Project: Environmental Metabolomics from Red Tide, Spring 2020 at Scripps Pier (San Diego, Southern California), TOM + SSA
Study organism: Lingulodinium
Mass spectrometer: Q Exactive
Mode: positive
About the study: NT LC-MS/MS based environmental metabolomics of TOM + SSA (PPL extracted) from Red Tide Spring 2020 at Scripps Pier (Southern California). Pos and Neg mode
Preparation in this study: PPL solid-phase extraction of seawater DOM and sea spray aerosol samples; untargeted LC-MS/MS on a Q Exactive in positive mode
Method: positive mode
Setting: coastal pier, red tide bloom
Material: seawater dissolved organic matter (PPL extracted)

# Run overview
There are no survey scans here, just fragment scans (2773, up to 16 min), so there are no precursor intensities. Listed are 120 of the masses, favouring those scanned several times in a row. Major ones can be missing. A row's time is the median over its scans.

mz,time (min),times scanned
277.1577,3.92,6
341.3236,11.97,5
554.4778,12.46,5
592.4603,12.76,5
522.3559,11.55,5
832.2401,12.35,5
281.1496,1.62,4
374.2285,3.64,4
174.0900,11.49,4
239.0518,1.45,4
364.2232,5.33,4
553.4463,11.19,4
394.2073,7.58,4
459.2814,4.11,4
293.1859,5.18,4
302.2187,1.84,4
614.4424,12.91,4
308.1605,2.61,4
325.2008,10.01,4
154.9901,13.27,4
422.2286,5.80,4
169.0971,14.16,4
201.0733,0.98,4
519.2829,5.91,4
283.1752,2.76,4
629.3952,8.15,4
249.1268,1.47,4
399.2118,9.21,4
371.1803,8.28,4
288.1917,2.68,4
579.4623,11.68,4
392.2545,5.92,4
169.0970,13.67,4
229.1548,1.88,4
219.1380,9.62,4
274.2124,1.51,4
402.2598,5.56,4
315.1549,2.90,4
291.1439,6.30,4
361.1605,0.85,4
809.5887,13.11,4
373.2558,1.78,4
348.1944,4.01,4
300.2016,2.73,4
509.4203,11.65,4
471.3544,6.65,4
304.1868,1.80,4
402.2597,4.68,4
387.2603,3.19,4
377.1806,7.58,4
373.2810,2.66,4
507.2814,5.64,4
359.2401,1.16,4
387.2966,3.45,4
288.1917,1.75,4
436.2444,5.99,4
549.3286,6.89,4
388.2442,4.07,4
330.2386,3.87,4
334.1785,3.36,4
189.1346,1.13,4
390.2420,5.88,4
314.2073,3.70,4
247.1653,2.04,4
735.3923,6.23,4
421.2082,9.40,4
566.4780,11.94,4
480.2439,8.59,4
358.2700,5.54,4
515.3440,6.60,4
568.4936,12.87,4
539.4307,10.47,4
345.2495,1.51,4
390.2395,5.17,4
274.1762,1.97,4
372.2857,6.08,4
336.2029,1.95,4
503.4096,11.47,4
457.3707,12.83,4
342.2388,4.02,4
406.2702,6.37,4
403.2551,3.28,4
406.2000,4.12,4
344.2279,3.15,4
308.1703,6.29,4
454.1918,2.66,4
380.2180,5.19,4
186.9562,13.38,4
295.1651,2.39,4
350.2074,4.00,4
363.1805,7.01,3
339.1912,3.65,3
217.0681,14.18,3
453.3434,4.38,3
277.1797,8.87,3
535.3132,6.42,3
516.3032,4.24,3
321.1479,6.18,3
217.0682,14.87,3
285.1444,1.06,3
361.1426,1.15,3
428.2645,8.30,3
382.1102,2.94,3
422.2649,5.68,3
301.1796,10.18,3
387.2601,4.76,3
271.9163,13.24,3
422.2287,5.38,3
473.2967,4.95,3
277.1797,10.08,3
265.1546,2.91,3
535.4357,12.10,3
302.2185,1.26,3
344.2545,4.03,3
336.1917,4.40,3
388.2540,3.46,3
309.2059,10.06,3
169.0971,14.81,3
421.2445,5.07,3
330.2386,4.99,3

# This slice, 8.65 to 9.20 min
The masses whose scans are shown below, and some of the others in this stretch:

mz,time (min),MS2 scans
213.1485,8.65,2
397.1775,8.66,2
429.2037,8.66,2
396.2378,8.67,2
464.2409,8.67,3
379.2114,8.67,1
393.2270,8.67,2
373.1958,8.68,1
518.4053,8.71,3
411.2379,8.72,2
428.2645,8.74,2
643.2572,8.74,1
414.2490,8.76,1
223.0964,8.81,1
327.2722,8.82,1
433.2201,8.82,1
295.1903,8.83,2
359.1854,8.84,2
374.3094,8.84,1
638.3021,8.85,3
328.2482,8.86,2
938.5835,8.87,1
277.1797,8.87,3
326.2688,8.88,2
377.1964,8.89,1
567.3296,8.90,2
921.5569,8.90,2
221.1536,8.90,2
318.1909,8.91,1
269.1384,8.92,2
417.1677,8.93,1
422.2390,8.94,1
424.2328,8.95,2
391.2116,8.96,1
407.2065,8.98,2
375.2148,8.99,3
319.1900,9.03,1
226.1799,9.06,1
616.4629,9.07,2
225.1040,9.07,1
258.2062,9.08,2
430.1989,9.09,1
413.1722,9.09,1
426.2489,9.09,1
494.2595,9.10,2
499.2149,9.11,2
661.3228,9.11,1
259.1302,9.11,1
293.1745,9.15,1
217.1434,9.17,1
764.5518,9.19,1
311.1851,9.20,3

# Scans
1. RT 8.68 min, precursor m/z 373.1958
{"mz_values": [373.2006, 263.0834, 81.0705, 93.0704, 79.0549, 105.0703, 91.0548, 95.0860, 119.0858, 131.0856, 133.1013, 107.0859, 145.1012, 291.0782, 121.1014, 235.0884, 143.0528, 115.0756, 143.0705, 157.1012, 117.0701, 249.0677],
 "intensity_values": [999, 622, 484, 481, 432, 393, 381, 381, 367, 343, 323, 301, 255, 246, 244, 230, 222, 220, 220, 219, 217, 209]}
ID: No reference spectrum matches. Formula: undetermined. Low-mass fragments fit 157.1012 C12H13+, 145.1012 C11H13+, 143.0705 C7H11O3+, 133.1013 C10H13+, 131.0856 C10H11+, 121.1014 C9H13+, 119.0858 C9H11+, 117.0701 C9H9+, 115.0756 C6H11O2+, 107.0859 C8H11+, 105.0703 C8H9+, 95.0860 C7H11+, 93.0704 C7H9+, 91.0548 C7H7+, 81.0705 C6H9+.

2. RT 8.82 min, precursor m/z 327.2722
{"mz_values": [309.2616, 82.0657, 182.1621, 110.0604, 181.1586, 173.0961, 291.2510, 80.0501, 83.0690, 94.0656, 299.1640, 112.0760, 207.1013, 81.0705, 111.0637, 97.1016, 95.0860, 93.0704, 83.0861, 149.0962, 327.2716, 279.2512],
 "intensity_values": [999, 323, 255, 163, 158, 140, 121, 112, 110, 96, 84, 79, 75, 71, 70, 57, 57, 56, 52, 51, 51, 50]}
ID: Composition C19H36NO3+; not identified further. What was isolated is the M+1 isotope of that ion.

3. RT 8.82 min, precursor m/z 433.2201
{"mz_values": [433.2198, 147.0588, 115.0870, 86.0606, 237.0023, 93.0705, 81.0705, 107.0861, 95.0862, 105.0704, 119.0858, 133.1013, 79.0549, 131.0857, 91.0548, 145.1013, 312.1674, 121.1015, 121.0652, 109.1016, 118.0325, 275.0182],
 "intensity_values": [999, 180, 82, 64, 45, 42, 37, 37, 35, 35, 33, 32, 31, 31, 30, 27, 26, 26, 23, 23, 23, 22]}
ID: C22H34NaO7+; most likely C22H34O7 as [M+Na]+. No structure assigned. Another ion of the same compound would help confirm this. Confidence 0.82.
Peak formulas, by exact mass: 433.2198: C22H34NaO7+ (precursor) | 145.1013: C11H13+ | 133.1013: C10H13+ | 131.0857: C10H11+ | 121.1015: C9H13+ | 121.0652: C8H9O+ | 119.0858: C9H11+ | 109.1016: C8H13+ | 107.0861: C8H11+ | 105.0704: C8H9+ | 95.0862: C7H11+ | 93.0705: C7H9+ | 91.0548: C7H7+ | 81.0705: C6H9+ | 79.0549: C6H7+

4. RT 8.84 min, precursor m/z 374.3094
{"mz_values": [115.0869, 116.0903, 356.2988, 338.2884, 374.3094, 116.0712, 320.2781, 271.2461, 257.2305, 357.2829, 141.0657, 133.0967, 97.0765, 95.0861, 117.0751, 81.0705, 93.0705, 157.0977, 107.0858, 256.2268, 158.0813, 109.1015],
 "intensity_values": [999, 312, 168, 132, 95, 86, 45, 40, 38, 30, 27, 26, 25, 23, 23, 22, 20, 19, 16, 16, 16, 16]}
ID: C20H41N2O4+; most likely C20H40N2O4 as [M+H]+. No structure assigned. What was isolated is the M+1 isotope of that ion. Confidence 0.80.

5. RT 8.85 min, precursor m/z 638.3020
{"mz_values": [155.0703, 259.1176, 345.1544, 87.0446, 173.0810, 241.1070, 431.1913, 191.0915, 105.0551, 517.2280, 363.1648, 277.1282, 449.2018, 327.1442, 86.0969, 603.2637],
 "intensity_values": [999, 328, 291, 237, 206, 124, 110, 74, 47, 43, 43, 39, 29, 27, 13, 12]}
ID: [M+NH4]+ of C28H44O15, probably CC(O)CC(=O)OC(C)CC(=O)OC(C)CC(=O)OC(C)CC(=O)OC(C)CC(=O)OC(C)CC(=O)OC(C)CC(=O)O. Confidence 0.75.
Structure candidates for C28H44O15 [M+NH4]+, most likely first: CC(O)CC(=O)OC(C)CC(=O)OC(C)CC(=O)OC(C)CC(=O)OC(C)CC(=O)OC(C)CC(=O)OC(C)CC(=O)O (75%) | something else (25%)
Peak formulas, by exact mass: 517.2280: C24H37O12+ | 431.1913: C20H31O10+ | 363.1648: C16H27O9+ | 345.1544: C16H25O8+ | 259.1176: C12H19O6+ | 241.1070: C12H17O5+ | 191.0915: C8H15O5+ | 173.0810: C8H13O4+ | 155.0703: C8H11O3+ | 105.0551: C4H9O3+ | 87.0446: C4H7O2+

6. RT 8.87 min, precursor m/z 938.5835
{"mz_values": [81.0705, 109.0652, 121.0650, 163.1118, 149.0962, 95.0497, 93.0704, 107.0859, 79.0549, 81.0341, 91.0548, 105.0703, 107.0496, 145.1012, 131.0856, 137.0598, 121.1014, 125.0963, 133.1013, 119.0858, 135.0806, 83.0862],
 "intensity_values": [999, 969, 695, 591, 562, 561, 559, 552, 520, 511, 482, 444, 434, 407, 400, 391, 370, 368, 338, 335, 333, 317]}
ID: C50H84NO15+; most likely C50H80O15 as [M+NH4]+. No structure assigned. Confidence 0.82.
Peak formulas, by exact mass: 163.1118: C11H15O+ | 149.0962: C10H13O+ | 145.1012: C11H13+ | 137.0598: C8H9O2+ | 135.0806: C9H11O+ | 133.1013: C10H13+ | 131.0856: C10H11+ | 125.0963: C8H13O+ | 121.1014: C9H13+ | 121.0650: C8H9O+ | 119.0858: C9H11+ | 109.0652: C7H9O+ | 107.0859: C8H11+ | 107.0496: C7H7O+ | 105.0703: C8H9+ | 95.0497: C6H7O+ | 93.0704: C7H9+ | 91.0548: C7H7+ | 83.0862: C6H11+ | 81.0705: C6H9+ | 81.0341: C5H5O+ | 79.0549: C6H7+

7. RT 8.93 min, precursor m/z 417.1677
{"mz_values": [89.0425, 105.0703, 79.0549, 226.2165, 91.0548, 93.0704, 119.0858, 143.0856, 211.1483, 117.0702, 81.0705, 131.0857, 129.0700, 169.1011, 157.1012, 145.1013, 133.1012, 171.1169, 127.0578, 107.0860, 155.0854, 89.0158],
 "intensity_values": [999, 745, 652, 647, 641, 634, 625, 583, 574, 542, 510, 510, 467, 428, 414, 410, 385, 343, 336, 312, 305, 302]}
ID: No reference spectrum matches. Formula: undetermined. Low-mass fragments fit 171.1169 C13H15+, 169.1011 C13H13+, 157.1012 C12H13+, 155.0854 C12H11+, 145.1013 C11H13+, 143.0856 C11H11+, 133.1012 C10H13+, 131.0857 C10H11+, 129.0700 C10H9+, 119.0858 C9H11+, 117.0702 C9H9+, 107.0860 C8H11+, 105.0703 C8H9+, 93.0704 C7H9+, 91.0548 C7H7+, 79.0549 C6H7+.

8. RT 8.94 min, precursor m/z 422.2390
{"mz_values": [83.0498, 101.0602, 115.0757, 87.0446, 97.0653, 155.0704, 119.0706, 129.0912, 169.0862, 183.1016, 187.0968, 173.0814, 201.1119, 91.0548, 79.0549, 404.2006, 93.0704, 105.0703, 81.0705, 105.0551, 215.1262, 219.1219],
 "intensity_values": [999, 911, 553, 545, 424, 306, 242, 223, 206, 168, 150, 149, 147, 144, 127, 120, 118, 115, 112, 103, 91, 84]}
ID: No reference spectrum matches. Candidate ion formulas, none certain: C19H36NO9+, score 0.66; C20H40NO4S2+, score 0.22. The first would be C19H32O9 as [M+NH4]+. Assuming C19H36NO9+: fragments: 201.1119 C10H17O4+, 187.0968 C9H15O4+, 183.1016 C10H15O3+, 173.0814 C8H13O4+, 169.0862 C9H13O3+, 155.0704 C8H11O3+, 129.0912 C7H13O2+, 119.0706 C5H11O3+, 115.0757 C6H11O2+, 105.0703 C8H9+, 105.0551 C4H9O3+, 101.0602 C5H9O2+, 97.0653 C6H9O+, 93.0704 C7H9+, 91.0548 C7H7+, 87.0446 C4H7O2+, 83.0498 C5H7O+, 81.0705 C6H9+, 79.0549 C6H7+.

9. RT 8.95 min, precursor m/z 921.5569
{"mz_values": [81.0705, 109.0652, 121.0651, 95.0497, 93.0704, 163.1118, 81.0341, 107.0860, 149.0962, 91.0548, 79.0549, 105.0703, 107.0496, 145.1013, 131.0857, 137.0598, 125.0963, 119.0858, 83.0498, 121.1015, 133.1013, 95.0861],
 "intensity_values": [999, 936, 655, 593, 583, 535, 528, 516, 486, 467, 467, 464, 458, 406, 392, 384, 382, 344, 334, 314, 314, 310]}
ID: Comes out with scan 6, and the two masses fit one molecule, C50H80O15, as [M+NH4]+ there and [M+H]+ here. So this ion is probably C50H81O15+.
Peak formulas, by exact mass: 163.1118: C11H15O+ | 149.0962: C10H13O+ | 145.1013: C11H13+ | 137.0598: C8H9O2+ | 133.1013: C10H13+ | 131.0857: C10H11+ | 125.0963: C8H13O+ | 121.1015: C9H13+ | 121.0651: C8H9O+ | 119.0858: C9H11+ | 109.0652: C7H9O+ | 107.0860: C8H11+ | 107.0496: C7H7O+ | 105.0703: C8H9+ | 95.0861: C7H11+ | 95.0497: C6H7O+ | 93.0704: C7H9+ | 91.0548: C7H7+ | 83.0498: C5H7O+ | 81.0705: C6H9+ | 81.0341: C5H5O+ | 79.0549: C6H7+

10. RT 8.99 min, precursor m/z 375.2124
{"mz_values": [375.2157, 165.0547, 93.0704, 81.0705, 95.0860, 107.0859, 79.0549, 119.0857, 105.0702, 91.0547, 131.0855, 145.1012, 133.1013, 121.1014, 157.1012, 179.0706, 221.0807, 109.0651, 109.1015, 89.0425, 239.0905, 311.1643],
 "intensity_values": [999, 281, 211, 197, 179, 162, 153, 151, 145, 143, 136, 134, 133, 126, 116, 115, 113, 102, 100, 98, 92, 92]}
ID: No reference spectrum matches. Formula: undetermined. Low-mass fragments fit 157.1012 C12H13+, 145.1012 C11H13+, 133.1013 C10H13+, 131.0855 C10H11+, 121.1014 C9H13+, 119.0857 C9H11+, 109.1015 C8H13+, 109.0651 C7H9O+, 107.0859 C8H11+, 105.0702 C8H9+, 95.0860 C7H11+, 93.0704 C7H9+, 91.0547 C7H7+, 81.0705 C6H9+, 79.0549 C6H7+.

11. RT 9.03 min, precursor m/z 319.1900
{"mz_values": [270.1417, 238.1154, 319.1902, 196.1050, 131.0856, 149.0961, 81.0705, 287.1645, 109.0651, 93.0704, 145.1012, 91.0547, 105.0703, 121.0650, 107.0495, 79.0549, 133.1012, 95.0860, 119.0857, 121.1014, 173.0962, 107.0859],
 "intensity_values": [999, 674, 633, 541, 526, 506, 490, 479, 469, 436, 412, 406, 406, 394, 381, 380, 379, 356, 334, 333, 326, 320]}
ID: Composition C19H27O4+; not identified further. Confidence 0.95.
Peak formulas, by exact mass: 319.1902: C19H27O4+ (precursor) | 287.1645: C18H23O3+ (CH4O lost) | 173.0962: C12H13O+ | 149.0961: C10H13O+ | 145.1012: C11H13+ | 133.1012: C10H13+ | 131.0856: C10H11+ | 121.1014: C9H13+ | 121.0650: C8H9O+ | 119.0857: C9H11+ | 109.0651: C7H9O+ | 107.0859: C8H11+ | 107.0495: C7H7O+ | 105.0703: C8H9+ | 95.0860: C7H11+ | 93.0704: C7H9+ | 91.0547: C7H7+ | 81.0705: C6H9+ | 79.0549: C6H7+

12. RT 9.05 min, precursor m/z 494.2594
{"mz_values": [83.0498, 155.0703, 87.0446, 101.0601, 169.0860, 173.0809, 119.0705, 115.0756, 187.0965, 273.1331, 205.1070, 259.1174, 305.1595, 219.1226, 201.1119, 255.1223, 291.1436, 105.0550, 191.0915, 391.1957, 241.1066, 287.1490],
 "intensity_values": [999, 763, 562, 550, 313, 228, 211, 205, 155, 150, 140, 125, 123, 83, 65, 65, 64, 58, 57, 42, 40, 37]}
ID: C22H40NO11+; most likely C22H36O11 as [M+NH4]+. No structure assigned. Confidence 0.96.
Peak formulas, by exact mass: 391.1957: C18H31O9+ | 305.1595: C14H25O7+ | 291.1436: C13H23O7+ | 273.1331: C13H21O6+ | 259.1174: C12H19O6+ | 255.1223: C13H19O5+ | 241.1066: C12H17O5+ | 219.1226: C10H19O5+ | 205.1070: C9H17O5+ | 201.1119: C10H17O4+ | 191.0915: C8H15O5+ | 187.0965: C9H15O4+ | 173.0809: C8H13O4+ | 169.0860: C9H13O3+ | 155.0703: C8H11O3+ | 119.0705: C5H11O3+ | 115.0756: C6H11O2+ | 105.0550: C4H9O3+ | 101.0601: C5H9O2+ | 87.0446: C4H7O2+ | 83.0498: C5H7O+

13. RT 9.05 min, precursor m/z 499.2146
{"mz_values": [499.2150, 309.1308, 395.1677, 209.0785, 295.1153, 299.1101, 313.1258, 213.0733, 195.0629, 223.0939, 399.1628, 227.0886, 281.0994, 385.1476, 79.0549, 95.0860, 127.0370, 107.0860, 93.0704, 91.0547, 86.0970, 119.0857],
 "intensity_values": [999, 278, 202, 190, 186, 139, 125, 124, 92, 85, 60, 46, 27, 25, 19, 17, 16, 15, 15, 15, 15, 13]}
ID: Appears at about the same time as scan 12, and the two masses fit one molecule, C22H36O11, as [M+NH4]+ there and [M+Na]+ here. That would make the ion C22H36NaO11+.
Peak formulas, by exact mass: 499.2150: C22H36NaO11+ (precursor) | 399.1628: C17H28NaO9+ | 395.1677: C18H28NaO8+ | 385.1476: C16H26NaO9+ | 313.1258: C13H22NaO7+ | 309.1308: C14H22NaO6+ | 299.1101: C12H20NaO7+ | 295.1153: C13H20NaO6+ | 281.0994: C12H18NaO6+ | 227.0886: C9H16NaO5+ | 223.0939: C10H16NaO4+ | 213.0733: C8H14NaO5+ | 209.0785: C9H14NaO4+ | 195.0629: C8H12NaO4+ | 127.0370: C4H8NaO3+ | 119.0857: C9H11+ | 107.0860: C8H11+ | 95.0860: C7H11+ | 93.0704: C7H9+ | 91.0547: C7H7+ | 79.0549: C6H7+

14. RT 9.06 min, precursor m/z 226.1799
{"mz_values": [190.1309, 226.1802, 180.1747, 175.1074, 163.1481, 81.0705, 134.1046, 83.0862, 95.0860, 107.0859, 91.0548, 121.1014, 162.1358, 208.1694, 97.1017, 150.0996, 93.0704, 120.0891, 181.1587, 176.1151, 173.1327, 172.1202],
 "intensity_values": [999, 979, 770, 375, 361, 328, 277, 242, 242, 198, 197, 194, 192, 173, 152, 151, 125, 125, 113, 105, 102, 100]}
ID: C13H24NO2+; most likely C13H23NO2 as [M+H]+. No structure assigned. Confidence 0.71.
Peak formulas, by exact mass: 226.1802: C13H24NO2+ (precursor) | 208.1694: C13H22NO+ (H2O lost) | 181.1587: C12H21O+ (CH3NO lost) | 180.1747: C12H22N+ (CH2O2 lost) | 173.1327: C13H17+ (2 H2O + NH3 lost) | 163.1481: C12H19+ (CH5NO2 lost) | 121.1014: C9H13+ | 107.0859: C8H11+ | 97.1017: C7H13+ | 95.0860: C7H11+ | 93.0704: C7H9+ | 91.0548: C7H7+ | 83.0862: C6H11+ | 81.0705: C6H9+

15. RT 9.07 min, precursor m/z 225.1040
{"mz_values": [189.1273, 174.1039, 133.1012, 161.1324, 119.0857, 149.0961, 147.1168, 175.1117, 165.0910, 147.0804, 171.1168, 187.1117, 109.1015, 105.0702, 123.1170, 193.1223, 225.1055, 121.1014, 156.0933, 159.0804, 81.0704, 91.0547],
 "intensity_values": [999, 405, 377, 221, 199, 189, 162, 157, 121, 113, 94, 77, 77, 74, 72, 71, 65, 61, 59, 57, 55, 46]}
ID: Best ion formula, uncertain: C13H18ClO+. Confidence 0.64.
Peak formulas, by exact mass: 225.1055: C13H18ClO+ (precursor) | 189.1273: C13H17O+ (HCl lost) | 175.1117: C12H15O+ (CH3Cl lost) | 171.1168: C13H15+ | 161.1324: C12H17+ (CHClO lost) | 149.0961: C10H13O+ (C3H5Cl lost) | 147.1168: C11H15+ (C2H3ClO lost) | 147.0804: C10H11O+ (C3H7Cl lost) | 133.1012: C10H13+ (C3H5ClO lost) | 123.1170: C9H15+ | 121.1014: C9H13+ | 119.0857: C9H11+ | 109.1015: C8H13+ | 105.0702: C8H9+ | 91.0547: C7H7+ | 81.0704: C6H9+

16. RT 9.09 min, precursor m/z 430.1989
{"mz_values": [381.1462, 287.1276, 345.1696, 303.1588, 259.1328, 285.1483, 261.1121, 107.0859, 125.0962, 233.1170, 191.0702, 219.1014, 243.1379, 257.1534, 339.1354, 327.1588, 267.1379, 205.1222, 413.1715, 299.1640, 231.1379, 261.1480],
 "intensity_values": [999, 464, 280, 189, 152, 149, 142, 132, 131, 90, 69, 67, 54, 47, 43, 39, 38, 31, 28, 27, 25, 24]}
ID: Best ion formula, uncertain: C21H33ClNO6+. Confidence 0.59.
Peak formulas, by exact mass: 381.1462: C20H26ClO5+ | 345.1696: C17H28ClNO4+• | 339.1354: C18H24ClO4+ (C3H9NO2 lost) | 303.1588: C18H23O4+ | 285.1483: C18H21O3+ | 233.1170: C14H17O3+ | 219.1014: C13H15O3+ | 191.0702: C11H11O3+ | 125.0962: C8H13O+ | 107.0859: C8H11+

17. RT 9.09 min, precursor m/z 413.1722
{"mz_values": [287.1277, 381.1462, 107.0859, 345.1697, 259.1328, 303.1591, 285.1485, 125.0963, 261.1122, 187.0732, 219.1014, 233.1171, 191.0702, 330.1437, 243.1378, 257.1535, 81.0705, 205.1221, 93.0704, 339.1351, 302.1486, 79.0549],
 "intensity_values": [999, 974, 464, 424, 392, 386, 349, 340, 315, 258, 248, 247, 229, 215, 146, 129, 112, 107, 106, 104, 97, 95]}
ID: Best ion formula, uncertain: C22H30KO5+. Another ion of the same compound would help confirm this. Confidence 0.66.
Peak formulas, by exact mass: 381.1462: C21H26KO4+ (CH4O lost) | 345.1697: C20H25O5+ (C2H5K lost) | 339.1351: C19H24KO3+ (C3H6O2 lost) | 303.1591: C18H23O4+ | 287.1277: C17H19O4+ | 285.1485: C18H21O3+ | 261.1122: C15H17O4+ | 259.1328: C16H19O3+ | 257.1535: C17H21O2+ | 243.1378: C16H19O2+ | 233.1171: C14H17O3+ | 219.1014: C13H15O3+ | 205.1221: C13H17O2+ | 191.0702: C11H11O3+ | 187.0732: C7H16KO3+ | 125.0963: C8H13O+ | 107.0859: C8H11+ | 93.0704: C7H9+ | 81.0705: C6H9+ | 79.0549: C6H7+

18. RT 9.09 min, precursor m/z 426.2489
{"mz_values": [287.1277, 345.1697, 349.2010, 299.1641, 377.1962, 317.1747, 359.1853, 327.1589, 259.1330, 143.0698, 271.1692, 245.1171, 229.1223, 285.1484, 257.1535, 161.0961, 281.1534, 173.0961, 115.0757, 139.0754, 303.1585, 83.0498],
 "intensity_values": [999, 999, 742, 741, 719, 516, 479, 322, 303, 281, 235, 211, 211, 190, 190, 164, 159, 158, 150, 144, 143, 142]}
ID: C22H36NO7+; most likely C22H32O7 as [M+NH4]+. No structure assigned. Confidence 0.99.
Peak formulas, by exact mass: 377.1962: C21H29O6+ | 359.1853: C21H27O5+ | 349.2010: C20H29O5+ (C2H7NO2 lost) | 345.1697: C20H25O5+ | 327.1589: C20H23O4+ | 317.1747: C19H25O4+ | 299.1641: C19H23O3+ | 281.1534: C19H21O2+ | 229.1223: C15H17O2+ | 173.0961: C12H13O+ | 161.0961: C11H13O+ | 143.0698: C7H11O3+ | 139.0754: C8H11O2+ | 115.0757: C6H11O2+ | 83.0498: C5H7O+

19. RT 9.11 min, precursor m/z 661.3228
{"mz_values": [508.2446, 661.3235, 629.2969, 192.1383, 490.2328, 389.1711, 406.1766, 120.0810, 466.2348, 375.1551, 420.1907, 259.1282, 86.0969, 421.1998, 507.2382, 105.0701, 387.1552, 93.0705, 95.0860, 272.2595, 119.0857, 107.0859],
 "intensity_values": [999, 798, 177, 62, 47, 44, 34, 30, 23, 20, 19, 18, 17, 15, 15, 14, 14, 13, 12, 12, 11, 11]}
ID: Best ion formula, uncertain: C36H45N4O8+. Confidence 0.51.
Peak formulas, by exact mass: 661.3235: C36H45N4O8+ (precursor) | 629.2969: C35H41N4O7+ (CH4O lost) | 508.2446: C28H34N3O6+ | 490.2328: C28H32N3O5+ | 389.1711: C20H25N2O6+ | 192.1383: C12H18NO+

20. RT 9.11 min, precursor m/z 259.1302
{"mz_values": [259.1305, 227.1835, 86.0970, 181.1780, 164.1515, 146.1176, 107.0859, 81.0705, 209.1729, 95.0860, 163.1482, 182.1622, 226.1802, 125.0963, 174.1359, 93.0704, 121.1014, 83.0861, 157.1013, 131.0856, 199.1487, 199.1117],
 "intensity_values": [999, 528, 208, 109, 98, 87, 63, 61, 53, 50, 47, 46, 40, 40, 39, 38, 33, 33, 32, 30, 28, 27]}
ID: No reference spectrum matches. Formula: undetermined. Low-mass fragments fit 163.1482 C12H19+, 146.1176 C7H16NO2+, 131.0856 C10H11+, 125.0963 C8H13O+, 121.1014 C9H13+, 107.0859 C8H11+, 95.0860 C7H11+, 93.0704 C7H9+, 86.0970 C5H12N+, 83.0861 C6H11+, 81.0705 C6H9+.

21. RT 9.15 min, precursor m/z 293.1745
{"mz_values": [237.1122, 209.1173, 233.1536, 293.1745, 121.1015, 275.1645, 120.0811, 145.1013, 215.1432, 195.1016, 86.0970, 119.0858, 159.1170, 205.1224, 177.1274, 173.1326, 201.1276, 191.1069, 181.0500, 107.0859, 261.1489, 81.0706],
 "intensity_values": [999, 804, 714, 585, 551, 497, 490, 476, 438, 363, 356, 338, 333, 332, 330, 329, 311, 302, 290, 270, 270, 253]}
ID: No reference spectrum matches. Formula: undetermined. Neutral losses: H2O to 275.1645, CH4O to 261.1489, C4H8 to 237.1122, C2H4O2 to 233.1536. Low-mass fragments fit 173.1326 C13H17+, 159.1170 C12H15+, 145.1013 C11H13+, 121.1015 C9H13+, 119.0858 C9H11+, 107.0859 C8H11+, 86.0970 C5H12N+.

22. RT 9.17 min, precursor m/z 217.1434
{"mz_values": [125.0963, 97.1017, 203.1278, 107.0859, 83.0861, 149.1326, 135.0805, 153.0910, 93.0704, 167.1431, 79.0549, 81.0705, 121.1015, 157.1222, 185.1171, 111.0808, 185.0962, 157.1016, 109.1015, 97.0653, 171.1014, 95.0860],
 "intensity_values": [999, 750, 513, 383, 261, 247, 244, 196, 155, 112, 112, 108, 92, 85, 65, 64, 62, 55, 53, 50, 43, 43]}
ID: [M+H]+ of C11H20O4, probably Dimethyl azelate, COC(=O)CCCCCCCC(=O)OC. Confidence 0.70.
Structure candidates for C11H20O4 [M+H]+, most likely first: Dimethyl azelate, COC(=O)CCCCCCCC(=O)OC (70%) | 10-Methoxy-10-oxodecanoic acid, COC(=O)CCCCCCCCC(=O)O (4%) | something else (26%)
Peak formulas, by exact mass: 203.1278: C10H19O4+ (CH2 lost) | 185.1171: C10H17O3+ (CH4O lost) | 171.1014: C9H15O3+ (C2H6O lost) | 157.1222: C9H17O2+ from *CCCCCCCC(=O)OC | 153.0910: C9H13O2+ | 135.0805: C9H11O+ | 125.0963: C8H13O+ (C3H8O3 lost) | 121.1015: C9H13+ | 111.0808: C7H11O+ | 109.1015: C8H13+ | 107.0859: C8H11+ | 97.1017: C7H13+ | 97.0653: C6H9O+ | 95.0860: C7H11+ | 93.0704: C7H9+ | 83.0861: C6H11+ | 81.0705: C6H9+ | 79.0549: C6H7+

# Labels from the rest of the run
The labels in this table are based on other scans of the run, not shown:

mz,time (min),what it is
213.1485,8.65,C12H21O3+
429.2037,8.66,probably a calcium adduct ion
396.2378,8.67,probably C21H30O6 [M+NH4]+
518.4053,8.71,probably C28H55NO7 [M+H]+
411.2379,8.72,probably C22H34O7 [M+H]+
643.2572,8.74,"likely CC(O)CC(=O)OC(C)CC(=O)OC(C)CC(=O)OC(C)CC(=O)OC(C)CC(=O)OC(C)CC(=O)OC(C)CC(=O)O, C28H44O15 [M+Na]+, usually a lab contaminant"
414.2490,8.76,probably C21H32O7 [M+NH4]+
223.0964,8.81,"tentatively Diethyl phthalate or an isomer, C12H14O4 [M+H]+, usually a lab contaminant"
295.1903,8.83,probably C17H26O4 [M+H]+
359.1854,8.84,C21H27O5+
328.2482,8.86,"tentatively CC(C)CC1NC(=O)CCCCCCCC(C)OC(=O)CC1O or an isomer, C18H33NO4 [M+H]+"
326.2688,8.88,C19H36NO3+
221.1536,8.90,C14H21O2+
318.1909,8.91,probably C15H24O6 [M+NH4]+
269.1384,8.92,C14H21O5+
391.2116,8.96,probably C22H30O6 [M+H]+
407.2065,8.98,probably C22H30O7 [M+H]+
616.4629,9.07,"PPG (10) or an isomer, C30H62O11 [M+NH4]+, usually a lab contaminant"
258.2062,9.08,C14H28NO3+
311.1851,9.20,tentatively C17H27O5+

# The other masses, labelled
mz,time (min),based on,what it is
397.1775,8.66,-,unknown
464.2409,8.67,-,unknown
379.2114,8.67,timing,probably [M+H]+ of the molecule that gives 396.2378 (C21H30O6)
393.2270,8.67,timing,probably [M+H-H2O]+ of the molecule that gives 411.2379 (C22H34O7)
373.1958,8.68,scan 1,unknown
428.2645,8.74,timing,probably [M+NH4]+ of the molecule that gives 433.2201 (C22H34O7)
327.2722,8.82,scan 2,perhaps an isotope peak of C19H36NO3+
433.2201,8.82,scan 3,probably C22H34O7 [M+Na]+
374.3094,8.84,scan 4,perhaps an isotope peak of C20H41N2O4+
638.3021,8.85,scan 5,"likely CC(O)CC(=O)OC(C)CC(=O)OC(C)CC(=O)OC(C)CC(=O)OC(C)CC(=O)OC(C)CC(=O)OC(C)CC(=O)O, C28H44O15 [M+NH4]+, usually a lab contaminant"
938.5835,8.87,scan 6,probably C50H80O15 [M+NH4]+
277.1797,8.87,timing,probably [M+H-H2O]+ of the molecule that gives 295.1903 (C17H26O4)
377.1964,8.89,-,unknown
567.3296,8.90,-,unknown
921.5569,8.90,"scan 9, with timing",probably [M+H]+ of the molecule that gives 938.5835 (C50H80O15)
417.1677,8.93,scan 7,unknown
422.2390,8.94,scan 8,unknown
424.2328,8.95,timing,probably [M+NH4]+ of the molecule that gives 407.2065 (C22H30O7)
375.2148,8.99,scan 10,unknown
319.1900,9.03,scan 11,C19H27O4+
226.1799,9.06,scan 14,probably C13H23NO2 [M+H]+
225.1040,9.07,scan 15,tentatively C13H18ClO+
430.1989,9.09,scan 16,tentatively C21H33ClNO6+
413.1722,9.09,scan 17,tentatively C22H30KO5+
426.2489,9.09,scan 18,probably C22H32O7 [M+NH4]+
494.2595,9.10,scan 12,probably C22H36O11 [M+NH4]+
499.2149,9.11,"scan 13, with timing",probably [M+Na]+ of the molecule that gives 494.2595 (C22H36O11)
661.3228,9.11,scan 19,tentatively C36H45N4O8+
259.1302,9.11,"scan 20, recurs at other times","unknown (perhaps background, or a peak's tail)"
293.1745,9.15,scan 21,unknown
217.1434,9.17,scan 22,"likely Dimethyl azelate, C11H20O4 [M+H]+"
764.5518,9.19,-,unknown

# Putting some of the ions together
- At 8.67 min, 2 masses probably come from one molecule, C21H30O6: 396.2378 [M+NH4]+ and 379.2114 [M+H]+.
- At 8.72 min, 2 masses probably come from one molecule, C22H34O7: 411.2379 [M+H]+ and 393.2270 [M+H-H2O]+.
- At 8.82 min, 2 masses probably come from one molecule, C22H34O7: 433.2201 [M+Na]+ and 428.2645 [M+NH4]+.
- At 8.83 min, 2 masses probably come from one molecule, C17H26O4: 295.1903 [M+H]+ and 277.1797 [M+H-H2O]+.
- At 8.87 min, 2 masses probably come from one molecule, C50H80O15: 938.5835 [M+NH4]+ and 921.5569 [M+H]+.
- At 8.98 min, 2 masses probably come from one molecule, C22H30O7: 407.2065 [M+H]+ and 424.2328 [M+NH4]+.
- At 9.10 min, 2 masses probably come from one molecule, C22H36O11: 494.2595 [M+NH4]+ and 499.2149 [M+Na]+.